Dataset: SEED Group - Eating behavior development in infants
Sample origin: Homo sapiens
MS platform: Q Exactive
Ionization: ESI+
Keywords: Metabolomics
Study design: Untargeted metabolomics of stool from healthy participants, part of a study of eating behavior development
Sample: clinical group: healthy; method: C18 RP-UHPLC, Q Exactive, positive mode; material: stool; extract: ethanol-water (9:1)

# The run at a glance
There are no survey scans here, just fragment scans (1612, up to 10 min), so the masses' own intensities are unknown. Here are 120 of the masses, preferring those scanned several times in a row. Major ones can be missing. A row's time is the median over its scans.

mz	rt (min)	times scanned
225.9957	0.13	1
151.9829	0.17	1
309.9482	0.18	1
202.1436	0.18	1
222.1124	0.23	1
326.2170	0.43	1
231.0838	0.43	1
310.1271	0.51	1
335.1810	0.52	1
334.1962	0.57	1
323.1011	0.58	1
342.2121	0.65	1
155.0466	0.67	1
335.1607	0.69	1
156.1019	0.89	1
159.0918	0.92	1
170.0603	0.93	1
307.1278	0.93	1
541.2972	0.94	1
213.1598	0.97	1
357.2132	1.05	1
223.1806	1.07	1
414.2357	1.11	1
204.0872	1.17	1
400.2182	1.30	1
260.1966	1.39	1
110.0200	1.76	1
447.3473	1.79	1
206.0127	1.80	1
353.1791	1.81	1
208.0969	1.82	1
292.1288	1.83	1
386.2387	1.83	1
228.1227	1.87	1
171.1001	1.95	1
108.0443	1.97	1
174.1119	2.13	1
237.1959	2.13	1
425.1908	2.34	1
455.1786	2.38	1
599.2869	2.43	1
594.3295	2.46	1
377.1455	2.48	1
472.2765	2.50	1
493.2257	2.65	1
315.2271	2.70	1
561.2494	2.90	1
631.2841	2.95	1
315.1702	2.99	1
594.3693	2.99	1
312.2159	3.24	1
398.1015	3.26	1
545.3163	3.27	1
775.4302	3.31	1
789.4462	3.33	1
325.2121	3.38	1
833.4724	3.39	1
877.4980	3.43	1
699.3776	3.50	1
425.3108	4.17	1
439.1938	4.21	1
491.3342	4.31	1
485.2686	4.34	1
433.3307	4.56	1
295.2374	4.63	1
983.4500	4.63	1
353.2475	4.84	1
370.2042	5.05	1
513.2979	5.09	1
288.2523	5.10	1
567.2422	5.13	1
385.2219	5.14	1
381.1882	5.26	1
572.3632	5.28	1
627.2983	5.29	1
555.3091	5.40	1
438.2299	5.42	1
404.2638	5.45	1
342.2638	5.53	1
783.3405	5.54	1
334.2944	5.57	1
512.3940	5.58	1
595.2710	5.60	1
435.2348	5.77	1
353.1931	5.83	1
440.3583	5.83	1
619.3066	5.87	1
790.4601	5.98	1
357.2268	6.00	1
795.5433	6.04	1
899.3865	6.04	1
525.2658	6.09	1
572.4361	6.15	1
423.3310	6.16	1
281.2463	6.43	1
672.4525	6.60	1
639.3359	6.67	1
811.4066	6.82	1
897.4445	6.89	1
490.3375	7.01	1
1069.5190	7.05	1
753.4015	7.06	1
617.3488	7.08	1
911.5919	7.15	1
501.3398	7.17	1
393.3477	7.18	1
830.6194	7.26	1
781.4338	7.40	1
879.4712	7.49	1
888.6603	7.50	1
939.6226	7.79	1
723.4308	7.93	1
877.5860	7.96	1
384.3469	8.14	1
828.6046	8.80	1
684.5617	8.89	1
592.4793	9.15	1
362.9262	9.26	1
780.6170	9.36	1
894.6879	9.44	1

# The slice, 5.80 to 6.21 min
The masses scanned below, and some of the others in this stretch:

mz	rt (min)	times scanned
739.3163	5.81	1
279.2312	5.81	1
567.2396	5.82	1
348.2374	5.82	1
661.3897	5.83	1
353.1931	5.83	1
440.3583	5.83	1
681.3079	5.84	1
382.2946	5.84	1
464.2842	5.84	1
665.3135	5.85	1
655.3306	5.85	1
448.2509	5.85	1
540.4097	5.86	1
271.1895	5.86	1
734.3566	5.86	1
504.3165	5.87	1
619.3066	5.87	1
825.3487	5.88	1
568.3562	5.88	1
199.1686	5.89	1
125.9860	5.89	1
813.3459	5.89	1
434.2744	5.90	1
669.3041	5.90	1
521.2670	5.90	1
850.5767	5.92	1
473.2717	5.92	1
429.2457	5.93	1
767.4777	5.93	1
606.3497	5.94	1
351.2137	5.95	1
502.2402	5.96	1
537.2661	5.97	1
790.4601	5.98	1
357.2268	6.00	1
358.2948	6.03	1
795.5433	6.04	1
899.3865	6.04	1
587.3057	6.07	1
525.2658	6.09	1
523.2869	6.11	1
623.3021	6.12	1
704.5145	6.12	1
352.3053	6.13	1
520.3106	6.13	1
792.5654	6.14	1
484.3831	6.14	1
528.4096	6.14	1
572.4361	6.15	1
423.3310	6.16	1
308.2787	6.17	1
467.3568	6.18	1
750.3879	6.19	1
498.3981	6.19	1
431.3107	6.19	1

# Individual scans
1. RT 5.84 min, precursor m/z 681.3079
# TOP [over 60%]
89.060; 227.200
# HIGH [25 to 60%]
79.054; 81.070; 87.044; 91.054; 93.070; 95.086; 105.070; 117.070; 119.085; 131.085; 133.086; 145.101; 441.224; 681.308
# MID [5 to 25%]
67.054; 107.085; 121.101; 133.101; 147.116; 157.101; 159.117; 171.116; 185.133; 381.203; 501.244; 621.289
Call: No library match. Ranked ion formulas (unconfirmed): C32H50NaO14+, score 0.28. Neutral losses: C2H4O2 to 621.289, C6H12O6 to 501.244. Small ions: 171.116 C13H15+, 159.117 C12H15+, 157.101 C12H13+, 147.116 C11H15+, 145.101 C11H13+, 131.085 C10H11+, 121.101 C9H13+, 119.085 C9H11+, 117.070 C9H9+, 107.085 C8H11+, 105.070 C8H9+, 95.086 C7H11+, 93.070 C7H9+, 91.054 C7H7+, 89.060 C4H9O2+, 87.044 C4H7O2+, 81.070 C6H9+, 79.054 C6H7+, 67.054 C5H7+. Possible markers: 91.054 (benzyl or tropylium), 89.060 (polyethylene glycol unit).

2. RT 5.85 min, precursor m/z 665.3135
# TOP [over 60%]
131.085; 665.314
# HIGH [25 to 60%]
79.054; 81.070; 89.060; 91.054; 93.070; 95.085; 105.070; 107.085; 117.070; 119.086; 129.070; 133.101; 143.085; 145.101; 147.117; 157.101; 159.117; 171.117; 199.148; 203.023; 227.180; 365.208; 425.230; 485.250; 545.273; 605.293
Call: Likely formula C32H50O13 ([M+Na]+, ion C32H50NaO13+). Another ion of the same compound would help confirm this.
Assigned peaks: 79.054 C6H7+; 81.070 C6H9+; 89.060 C4H9O2+; 91.054 C7H7+; 93.070 C7H9+; 95.085 C7H11+; 105.070 C8H9+; 107.085 C8H11+; 117.070 C9H9+; 119.086 C9H11+; 129.070 C10H9+; 131.085 C10H11+; 143.085 C11H11+; 145.101 C11H13+; 147.117 C11H15+; 157.101 C12H13+; 159.117 C12H15+; 171.117 C13H15+; 199.148 C15H19+; 227.180 C17H23+; 365.208 C22H30NaO3+; 425.230 C24H34NaO5+; 485.250 C26H38NaO7+; 605.293 C30H46NaO11+; 665.314 C32H50NaO13+ precursor

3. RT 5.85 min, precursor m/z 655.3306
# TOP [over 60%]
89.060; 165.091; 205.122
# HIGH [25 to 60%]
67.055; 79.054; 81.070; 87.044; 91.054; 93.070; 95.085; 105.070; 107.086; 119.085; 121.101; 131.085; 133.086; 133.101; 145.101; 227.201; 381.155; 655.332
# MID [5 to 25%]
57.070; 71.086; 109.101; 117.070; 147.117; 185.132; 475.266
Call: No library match. Ranked ion formulas (unconfirmed): C33H51O13+, score 0.57. If right, neutral C33H50O13, [M+H]+. If C33H51O13+: assigned product ions: 381.155 C19H25O8+, 227.201 C14H27O2+, 205.122 C13H17O2+, 185.132 C14H17+, 165.091 C10H13O2+, 147.117 C11H15+, 145.101 C11H13+, 131.085 C10H11+, 121.101 C9H13+, 119.085 C9H11+, 117.070 C9H9+, 109.101 C8H13+, 107.086 C8H11+, 105.070 C8H9+, 95.085 C7H11+, 93.070 C7H9+, 91.054 C7H7+, 89.060 C4H9O2+, 87.044 C4H7O2+, 81.070 C6H9+, 79.054 C6H7+, 71.086 C5H11+, 67.055 C5H7+, 57.070 C4H9+. Neutral losses: C6H12O6 to 475.266.

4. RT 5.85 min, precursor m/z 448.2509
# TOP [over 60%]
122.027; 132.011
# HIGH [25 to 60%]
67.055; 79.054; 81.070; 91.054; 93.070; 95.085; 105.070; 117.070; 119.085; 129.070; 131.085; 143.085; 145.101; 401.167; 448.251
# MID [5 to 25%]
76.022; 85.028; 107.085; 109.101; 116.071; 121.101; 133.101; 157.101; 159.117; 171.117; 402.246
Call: Ion formula probably C25H38NO4S+.
Assigned peaks: 67.055 C5H7+; 76.022 C2H6NS+; 79.054 C6H7+; 81.070 C6H9+; 85.028 C4H5O2+; 91.054 C7H7+; 93.070 C7H9+; 95.085 C7H11+; 105.070 C8H9+; 107.085 C8H11+; 109.101 C8H13+; 116.071 C5H10NO2+; 117.070 C9H9+; 119.085 C9H11+; 121.101 C9H13+; 122.027 C3H8NO2S+; 129.070 C10H9+; 131.085 C10H11+; 132.011 C4H6NO2S+; 143.085 C11H11+; 145.101 C11H13+; 157.101 C12H13+; 159.117 C12H15+; 171.117 C13H15+; 402.246 C24H36NO2S+; 448.251 C25H38NO4S+ precursor

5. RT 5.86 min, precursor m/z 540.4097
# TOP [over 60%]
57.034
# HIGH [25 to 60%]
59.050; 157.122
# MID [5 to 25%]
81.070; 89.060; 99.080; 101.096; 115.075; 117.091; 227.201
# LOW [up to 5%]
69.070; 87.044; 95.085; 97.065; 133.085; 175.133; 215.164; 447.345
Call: Likely formula C27H54O9 ([M+NH4]+, ion C27H58NO9+). Likely class: Organooxygen compounds.
Possible structures for C27H54O9 [M+NH4]+ (probability): 0.19 C=CCOCC(C)OCC(C)OCC(C)OCC(C)OCC(C)OCC(C)OCC(C)OCC(C)O (in silico); 0.03 C=CCOC(C)COC(C)COC(C)COC(C)COC(C)COC(C)COC(C)COC(C)CO (in silico); 0.78 none of these
Assigned peaks: 57.034 C3H5O+; 59.050 C3H7O+; 81.070 C6H9+; 89.060 C4H9O2+; 99.080 C6H11O+; 101.096 C6H13O+; 115.075 C6H11O2+; 117.091 C6H13O2+; 157.122 C9H17O2+; 227.201 C14H27O2+

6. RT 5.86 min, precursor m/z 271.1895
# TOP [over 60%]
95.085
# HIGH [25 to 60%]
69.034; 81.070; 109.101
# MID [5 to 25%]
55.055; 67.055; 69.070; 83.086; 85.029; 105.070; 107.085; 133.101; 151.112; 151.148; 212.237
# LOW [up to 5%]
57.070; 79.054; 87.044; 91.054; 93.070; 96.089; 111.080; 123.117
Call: Likely formula C15H26O4 ([M+H]+, ion C15H27O4+).
Assigned peaks: 55.055 C4H7+; 67.055 C5H7+; 69.034 C4H5O+; 69.070 C5H9+; 81.070 C6H9+; 83.086 C6H11+; 85.029 C4H5O2+; 87.044 C4H7O2+; 93.070 C7H9+; 95.085 C7H11+; 105.070 C8H9+; 107.085 C8H11+; 109.101 C8H13+; 151.112 C10H15O+; 151.148 C11H19+

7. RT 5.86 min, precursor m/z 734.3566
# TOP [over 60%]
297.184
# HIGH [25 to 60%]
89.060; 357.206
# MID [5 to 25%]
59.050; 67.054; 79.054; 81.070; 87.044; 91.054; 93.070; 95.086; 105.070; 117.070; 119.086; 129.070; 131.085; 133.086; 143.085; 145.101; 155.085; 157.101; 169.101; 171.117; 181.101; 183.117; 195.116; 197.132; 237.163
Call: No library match. Ranked ion formulas (unconfirmed): C34H56NO16+, score 0.39. Small ions: 171.117 C13H15+, 169.101 C13H13+, 157.101 C12H13+, 155.085 C12H11+, 145.101 C11H13+, 143.085 C11H11+, 131.085 C10H11+, 129.070 C10H9+, 119.086 C9H11+, 117.070 C9H9+, 105.070 C8H9+, 95.086 C7H11+, 93.070 C7H9+, 91.054 C7H7+, 89.060 C4H9O2+, 87.044 C4H7O2+, 81.070 C6H9+, 79.054 C6H7+, 67.054 C5H7+, 59.050 C3H7O+. Possible markers: 91.054 (benzyl or tropylium), 89.060 (polyethylene glycol unit).

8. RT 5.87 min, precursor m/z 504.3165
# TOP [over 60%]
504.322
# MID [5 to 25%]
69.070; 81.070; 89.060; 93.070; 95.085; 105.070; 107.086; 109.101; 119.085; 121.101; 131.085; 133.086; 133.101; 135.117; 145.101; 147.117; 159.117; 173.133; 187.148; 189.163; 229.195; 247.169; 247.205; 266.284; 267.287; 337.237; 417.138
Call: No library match. Ranked ion formulas (unconfirmed): C25H46NO9+, score 0.67. If C25H46NO9+: assigned product ions: 337.237 C20H33O4+, 266.284 C18H36N+, 247.205 C17H27O+, 247.169 C16H23O2+, 229.195 C17H25+, 189.163 C14H21+, 187.148 C14H19+, 173.133 C13H17+, 159.117 C12H15+, 147.117 C11H15+, 145.101 C11H13+, 135.117 C10H15+, 131.085 C10H11+, 121.101 C9H13+, 119.085 C9H11+, 109.101 C8H13+, 107.086 C8H11+, 105.070 C8H9+, 95.085 C7H11+, 93.070 C7H9+, 89.060 C4H9O2+, 81.070 C6H9+, 69.070 C5H9+.

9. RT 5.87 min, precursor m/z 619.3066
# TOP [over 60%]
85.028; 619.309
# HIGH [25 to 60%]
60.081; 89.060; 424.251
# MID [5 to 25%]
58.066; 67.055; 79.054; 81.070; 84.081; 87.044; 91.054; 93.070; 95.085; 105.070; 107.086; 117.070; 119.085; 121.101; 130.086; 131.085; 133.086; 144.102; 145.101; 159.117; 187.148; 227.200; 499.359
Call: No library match. Formula: undetermined. Small ions: 159.117 C12H15+, 145.101 C11H13+, 144.102 C7H14NO2+, 131.085 C10H11+, 130.086 C6H12NO2+, 121.101 C9H13+, 119.085 C9H11+, 117.070 C9H9+, 107.086 C8H11+, 105.070 C8H9+, 95.085 C7H11+, 93.070 C7H9+, 91.054 C7H7+, 89.060 C4H9O2+, 87.044 C4H7O2+, 85.028 C4H5O2+, 84.081 C5H10N+, 81.070 C6H9+, 79.054 C6H7+, 67.055 C5H7+, 60.081 C3H10N+, 58.066 C3H8N+. Possible markers: 89.060 (polyethylene glycol unit), 85.028 (the acylcarnitine marker).

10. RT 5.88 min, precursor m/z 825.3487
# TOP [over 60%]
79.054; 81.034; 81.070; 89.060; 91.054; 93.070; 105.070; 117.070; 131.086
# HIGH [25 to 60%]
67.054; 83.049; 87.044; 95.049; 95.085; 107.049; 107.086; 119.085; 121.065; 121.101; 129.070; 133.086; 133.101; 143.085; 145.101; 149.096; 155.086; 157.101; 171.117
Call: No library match. Formula: undetermined. Small ions: 171.117 C13H15+, 157.101 C12H13+, 155.086 C12H11+, 149.096 C10H13O+, 145.101 C11H13+, 143.085 C11H11+, 131.086 C10H11+, 129.070 C10H9+, 121.101 C9H13+, 121.065 C8H9O+, 119.085 C9H11+, 117.070 C9H9+, 107.086 C8H11+, 107.049 C7H7O+, 105.070 C8H9+, 95.085 C7H11+, 95.049 C6H7O+, 93.070 C7H9+, 91.054 C7H7+, 89.060 C4H9O2+, 87.044 C4H7O2+, 83.049 C5H7O+, 81.070 C6H9+, 81.034 C5H5O+, 79.054 C6H7+, 67.054 C5H7+. Possible markers: 91.054 (benzyl or tropylium), 89.060 (polyethylene glycol unit).

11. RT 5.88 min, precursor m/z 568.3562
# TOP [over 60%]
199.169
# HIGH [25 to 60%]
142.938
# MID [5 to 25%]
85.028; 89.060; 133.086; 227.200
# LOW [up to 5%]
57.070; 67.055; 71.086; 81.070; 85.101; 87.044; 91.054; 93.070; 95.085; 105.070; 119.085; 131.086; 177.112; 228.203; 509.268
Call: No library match. Formula: undetermined. Small ions: 89.060 C4H9O2+, 85.028 C4H5O2+. Possible markers: 89.060 (polyethylene glycol unit).

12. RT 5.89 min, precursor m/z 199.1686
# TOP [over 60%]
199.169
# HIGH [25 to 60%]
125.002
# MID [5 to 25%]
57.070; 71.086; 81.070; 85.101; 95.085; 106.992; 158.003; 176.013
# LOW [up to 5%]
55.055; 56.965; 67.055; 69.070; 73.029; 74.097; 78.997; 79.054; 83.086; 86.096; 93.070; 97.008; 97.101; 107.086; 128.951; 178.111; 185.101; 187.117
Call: Composition C12H23O2+; not identified further. Possibly formed in the source.

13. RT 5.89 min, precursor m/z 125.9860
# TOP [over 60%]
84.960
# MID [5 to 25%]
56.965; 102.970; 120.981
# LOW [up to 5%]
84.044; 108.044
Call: Likely calcium adduct ion: CaC3H4NO2+.

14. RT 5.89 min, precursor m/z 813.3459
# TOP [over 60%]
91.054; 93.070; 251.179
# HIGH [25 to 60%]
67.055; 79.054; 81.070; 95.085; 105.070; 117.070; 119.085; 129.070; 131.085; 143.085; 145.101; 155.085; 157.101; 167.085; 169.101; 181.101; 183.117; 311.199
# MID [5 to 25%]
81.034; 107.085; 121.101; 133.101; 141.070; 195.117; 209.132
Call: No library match. Formula: undetermined. Small ions: 169.101 C13H13+, 157.101 C12H13+, 155.085 C12H11+, 145.101 C11H13+, 143.085 C11H11+, 141.070 C11H9+, 131.085 C10H11+, 129.070 C10H9+, 121.101 C9H13+, 119.085 C9H11+, 117.070 C9H9+, 107.085 C8H11+, 105.070 C8H9+, 95.085 C7H11+, 93.070 C7H9+, 91.054 C7H7+, 81.070 C6H9+, 81.034 C5H5O+, 79.054 C6H7+, 67.055 C5H7+. Possible markers: 91.054 (benzyl or tropylium).

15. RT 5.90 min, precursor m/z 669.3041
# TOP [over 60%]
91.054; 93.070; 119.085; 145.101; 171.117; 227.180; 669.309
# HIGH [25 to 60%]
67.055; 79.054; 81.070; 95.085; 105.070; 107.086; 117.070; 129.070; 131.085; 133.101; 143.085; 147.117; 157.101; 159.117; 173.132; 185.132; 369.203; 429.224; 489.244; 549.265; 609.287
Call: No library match. Ranked ion formulas (unconfirmed): C40H45O9+, score 0.39. Small ions: 173.132 C13H17+, 171.117 C13H15+, 159.117 C12H15+, 157.101 C12H13+, 147.117 C11H15+, 145.101 C11H13+, 143.085 C11H11+, 131.085 C10H11+, 129.070 C10H9+, 119.085 C9H11+, 117.070 C9H9+, 107.086 C8H11+, 105.070 C8H9+, 95.085 C7H11+, 93.070 C7H9+, 91.054 C7H7+, 81.070 C6H9+, 79.054 C6H7+, 67.055 C5H7+. Possible markers: 91.054 (benzyl or tropylium).

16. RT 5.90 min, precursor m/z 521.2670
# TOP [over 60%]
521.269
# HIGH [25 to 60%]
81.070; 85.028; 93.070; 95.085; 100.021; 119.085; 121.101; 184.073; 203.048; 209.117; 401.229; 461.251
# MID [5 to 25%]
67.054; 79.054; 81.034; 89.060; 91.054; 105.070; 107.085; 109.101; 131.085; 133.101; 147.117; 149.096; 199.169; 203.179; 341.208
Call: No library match. Formula: undetermined. Small ions: 149.096 C10H13O+, 147.117 C11H15+, 131.085 C10H11+, 121.101 C9H13+, 119.085 C9H11+, 109.101 C8H13+, 107.085 C8H11+, 105.070 C8H9+, 95.085 C7H11+, 93.070 C7H9+, 91.054 C7H7+, 89.060 C4H9O2+, 85.028 C4H5O2+, 81.070 C6H9+, 81.034 C5H5O+, 79.054 C6H7+, 67.054 C5H7+. Possible markers: 91.054 (benzyl or tropylium), 89.060 (polyethylene glycol unit).

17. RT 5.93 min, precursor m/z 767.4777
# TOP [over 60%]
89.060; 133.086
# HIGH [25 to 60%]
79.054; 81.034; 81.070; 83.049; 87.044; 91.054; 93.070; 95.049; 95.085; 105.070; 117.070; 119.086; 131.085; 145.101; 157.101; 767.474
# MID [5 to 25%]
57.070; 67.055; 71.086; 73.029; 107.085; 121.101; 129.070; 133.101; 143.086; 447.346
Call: Likely formula C36H72O15 ([M+Na]+, ion C36H72NaO15+). A better scan would help confirm this.
Possible structures for C36H72O15 [M+Na]+ (probability): 0.33 CCCCCCCCCC(=O)OCCOCCOCCOCCOCCOCCOCCOCCOCCOCCOCCOCCOCCO; 0.67 none of these
Assigned peaks: 57.070 C4H9+; 67.055 C5H7+; 71.086 C5H11+; 73.029 C3H5O2+; 79.054 C6H7+; 81.034 C5H5O+; 81.070 C6H9+; 83.049 C5H7O+; 87.044 C4H7O2+; 89.060 C4H9O2+; 91.054 C7H7+; 93.070 C7H9+; 95.049 C6H7O+; 95.085 C7H11+; 105.070 C8H9+; 107.085 C8H11+; 117.070 C9H9+; 119.086 C9H11+; 121.101 C9H13+; 129.070 C10H9+; 131.085 C10H11+; 143.086 C11H11+; 145.101 C11H13+; 157.101 C12H13+; 767.474 C36H72NaO15+ precursor

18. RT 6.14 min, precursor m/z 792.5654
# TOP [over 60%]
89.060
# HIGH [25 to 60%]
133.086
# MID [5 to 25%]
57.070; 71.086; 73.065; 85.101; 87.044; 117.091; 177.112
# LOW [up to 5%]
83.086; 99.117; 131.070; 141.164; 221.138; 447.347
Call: [M+NH4]+ of C38H78O15; probably CCCCCCCCCCOCCOCCOCCOCCOCCOCCOCCOCCOCCOCCOCCOCCOCCOCCO or a near isomer. Likely class: Organooxygen compounds.
Assigned peaks: 57.070 C4H9+; 71.086 C5H11+; 73.065 C4H9O+; 85.101 C6H13+; 87.044 C4H7O2+; 89.060 C4H9O2+; 117.091 C6H13O2+; 177.112 C8H17O4+

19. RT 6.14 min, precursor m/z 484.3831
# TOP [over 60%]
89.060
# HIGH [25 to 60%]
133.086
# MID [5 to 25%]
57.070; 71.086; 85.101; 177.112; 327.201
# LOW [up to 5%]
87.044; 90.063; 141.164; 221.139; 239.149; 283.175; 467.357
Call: Tentatively CCCCCCCCCCOCCOCCOCCOCCOCCOCCOCCO or a related isomer (C24H50O8, [M+NH4]+). Likely class: Organooxygen compounds.
Assigned peaks: 57.070 C4H9+; 71.086 C5H11+; 85.101 C6H13+; 89.060 C4H9O2+; 177.112 C8H17O4+; 327.201 C14H31O8+

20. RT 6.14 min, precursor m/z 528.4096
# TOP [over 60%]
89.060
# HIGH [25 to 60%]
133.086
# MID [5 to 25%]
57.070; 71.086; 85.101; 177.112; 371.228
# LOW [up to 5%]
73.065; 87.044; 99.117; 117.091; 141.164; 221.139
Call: [M+NH4]+ of C26H54O9; probably CCCCCCCCCCOCCOCCOCCOCCOCCOCCOCCOCCO or a near isomer. Likely class: Organooxygen compounds.
Assigned peaks: 57.070 C4H9+; 71.086 C5H11+; 85.101 C6H13+; 87.044 C4H7O2+; 89.060 C4H9O2+; 177.112 C8H17O4+; 371.228 C16H35O9+

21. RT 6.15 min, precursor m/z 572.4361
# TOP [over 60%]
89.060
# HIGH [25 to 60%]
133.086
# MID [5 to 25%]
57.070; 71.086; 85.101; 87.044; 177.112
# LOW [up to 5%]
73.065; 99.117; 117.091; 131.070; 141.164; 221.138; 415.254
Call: Tentatively CCCCCCCCCCOCCOCCOCCOCCOCCOCCOCCOCCOCCO or a related isomer (C28H58O10, [M+NH4]+). Likely class: Organooxygen compounds.
Assigned peaks: 57.070 C4H9+; 71.086 C5H11+; 85.101 C6H13+; 87.044 C4H7O2+; 89.060 C4H9O2+; 177.112 C8H17O4+

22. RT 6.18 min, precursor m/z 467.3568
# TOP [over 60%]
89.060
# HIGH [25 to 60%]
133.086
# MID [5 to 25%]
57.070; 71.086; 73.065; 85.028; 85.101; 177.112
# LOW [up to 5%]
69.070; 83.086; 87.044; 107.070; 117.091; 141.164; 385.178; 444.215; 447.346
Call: Elutes with scan 19, and together they fit one molecule, C24H50O8, as [M+NH4]+ there and [M+H]+ here. Tentatively CCCCCCCCCCOCCOCCOCCOCCOCCOCCOCCO or a related isomer (C24H50O8, [M+H]+). Likely class: Organooxygen compounds.
Assigned peaks: 57.070 C4H9+; 71.086 C5H11+; 73.065 C4H9O+; 85.028 C4H5O2+; 85.101 C6H13+; 87.044 C4H7O2+; 89.060 C4H9O2+; 177.112 C8H17O4+

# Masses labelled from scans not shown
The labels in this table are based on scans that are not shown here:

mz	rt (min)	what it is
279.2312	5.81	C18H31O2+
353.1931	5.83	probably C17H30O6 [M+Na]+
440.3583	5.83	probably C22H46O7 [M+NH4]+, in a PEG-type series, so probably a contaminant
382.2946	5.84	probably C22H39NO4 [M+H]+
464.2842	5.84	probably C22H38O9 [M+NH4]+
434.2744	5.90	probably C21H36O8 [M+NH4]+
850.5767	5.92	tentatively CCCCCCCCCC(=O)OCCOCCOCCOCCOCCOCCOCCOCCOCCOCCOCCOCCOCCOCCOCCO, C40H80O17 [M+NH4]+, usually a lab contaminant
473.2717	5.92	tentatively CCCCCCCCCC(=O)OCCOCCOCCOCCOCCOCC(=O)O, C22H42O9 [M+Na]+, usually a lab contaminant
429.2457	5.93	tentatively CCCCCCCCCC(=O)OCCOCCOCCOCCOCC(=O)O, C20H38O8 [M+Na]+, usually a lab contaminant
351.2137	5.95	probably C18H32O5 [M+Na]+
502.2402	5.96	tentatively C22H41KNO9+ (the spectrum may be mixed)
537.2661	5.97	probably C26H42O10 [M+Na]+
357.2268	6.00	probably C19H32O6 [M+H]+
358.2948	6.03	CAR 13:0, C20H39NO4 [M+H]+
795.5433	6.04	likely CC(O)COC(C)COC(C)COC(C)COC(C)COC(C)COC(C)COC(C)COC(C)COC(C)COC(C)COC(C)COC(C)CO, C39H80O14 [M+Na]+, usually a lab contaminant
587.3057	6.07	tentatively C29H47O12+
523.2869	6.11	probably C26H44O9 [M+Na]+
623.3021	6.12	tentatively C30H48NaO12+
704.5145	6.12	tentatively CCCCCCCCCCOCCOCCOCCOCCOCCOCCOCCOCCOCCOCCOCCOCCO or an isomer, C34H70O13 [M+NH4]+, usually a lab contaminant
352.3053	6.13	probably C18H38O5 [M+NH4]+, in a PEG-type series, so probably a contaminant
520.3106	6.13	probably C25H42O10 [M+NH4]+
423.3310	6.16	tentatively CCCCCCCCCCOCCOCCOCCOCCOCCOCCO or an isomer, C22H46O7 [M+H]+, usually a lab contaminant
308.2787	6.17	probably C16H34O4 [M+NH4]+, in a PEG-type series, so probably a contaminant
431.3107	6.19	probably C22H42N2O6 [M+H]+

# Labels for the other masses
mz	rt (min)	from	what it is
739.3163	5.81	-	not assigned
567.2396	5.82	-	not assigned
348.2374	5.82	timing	probably [M+NH4]+ of the molecule that gives 353.1931 (C17H30O6)
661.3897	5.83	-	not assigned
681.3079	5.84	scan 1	not assigned
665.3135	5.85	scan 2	probably C32H50O13 [M+Na]+
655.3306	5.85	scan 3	not assigned
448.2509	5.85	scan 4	tentatively C25H38NO4S+
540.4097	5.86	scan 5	probably C27H54O9 [M+NH4]+
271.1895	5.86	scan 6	probably C15H26O4 [M+H]+
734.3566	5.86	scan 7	not assigned
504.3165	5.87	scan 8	not assigned
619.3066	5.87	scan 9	not assigned
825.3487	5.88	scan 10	not assigned
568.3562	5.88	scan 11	not assigned
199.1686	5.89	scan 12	probably C12H23O2+
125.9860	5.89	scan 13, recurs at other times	probably a calcium adduct ion (perhaps background, or a peak's tail)
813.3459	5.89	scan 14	not assigned
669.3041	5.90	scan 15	not assigned
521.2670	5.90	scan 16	not assigned
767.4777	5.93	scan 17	probably C36H72O15 [M+Na]+
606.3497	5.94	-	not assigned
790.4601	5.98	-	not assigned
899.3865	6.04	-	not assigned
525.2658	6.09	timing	probably [M+Na]+ of the molecule that gives 520.3106 (C25H42O10)
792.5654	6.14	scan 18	likely CCCCCCCCCCOCCOCCOCCOCCOCCOCCOCCOCCOCCOCCOCCOCCOCCOCCO or an isomer, C38H78O15 [M+NH4]+, usually a lab contaminant
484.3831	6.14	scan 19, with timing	probably [M+NH4]+ of the molecule that gives 467.3568 (tentatively CCCCCCCCCCOCCOCCOCCOCCOCCOCCOCCO or an isomer), usually a lab contaminant
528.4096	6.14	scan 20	likely CCCCCCCCCCOCCOCCOCCOCCOCCOCCOCCOCCO or an isomer, C26H54O9 [M+NH4]+, usually a lab contaminant
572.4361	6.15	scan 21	tentatively CCCCCCCCCCOCCOCCOCCOCCOCCOCCOCCOCCOCCO or an isomer, C28H58O10 [M+NH4]+, usually a lab contaminant
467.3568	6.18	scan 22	tentatively CCCCCCCCCCOCCOCCOCCOCCOCCOCCOCCO or an isomer, C24H50O8 [M+H]+, usually a lab contaminant
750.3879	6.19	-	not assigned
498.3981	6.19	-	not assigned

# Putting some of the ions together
- At 5.83 min, 2 masses probably come from one molecule, C17H30O6: 353.1931 [M+Na]+ and 348.2374 [M+NH4]+.
- At 6.13 min, 2 masses probably come from one molecule, C25H42O10: 520.3106 [M+NH4]+ and 525.2658 [M+Na]+.
- At 6.18 min, 2 masses probably come from one molecule, tentatively CCCCCCCCCCOCCOCCOCCOCCOCCOCCOCCO or an isomer (C24H50O8), usually a lab contaminant: 467.3568 [M+H]+ and 484.3831 [M+NH4]+.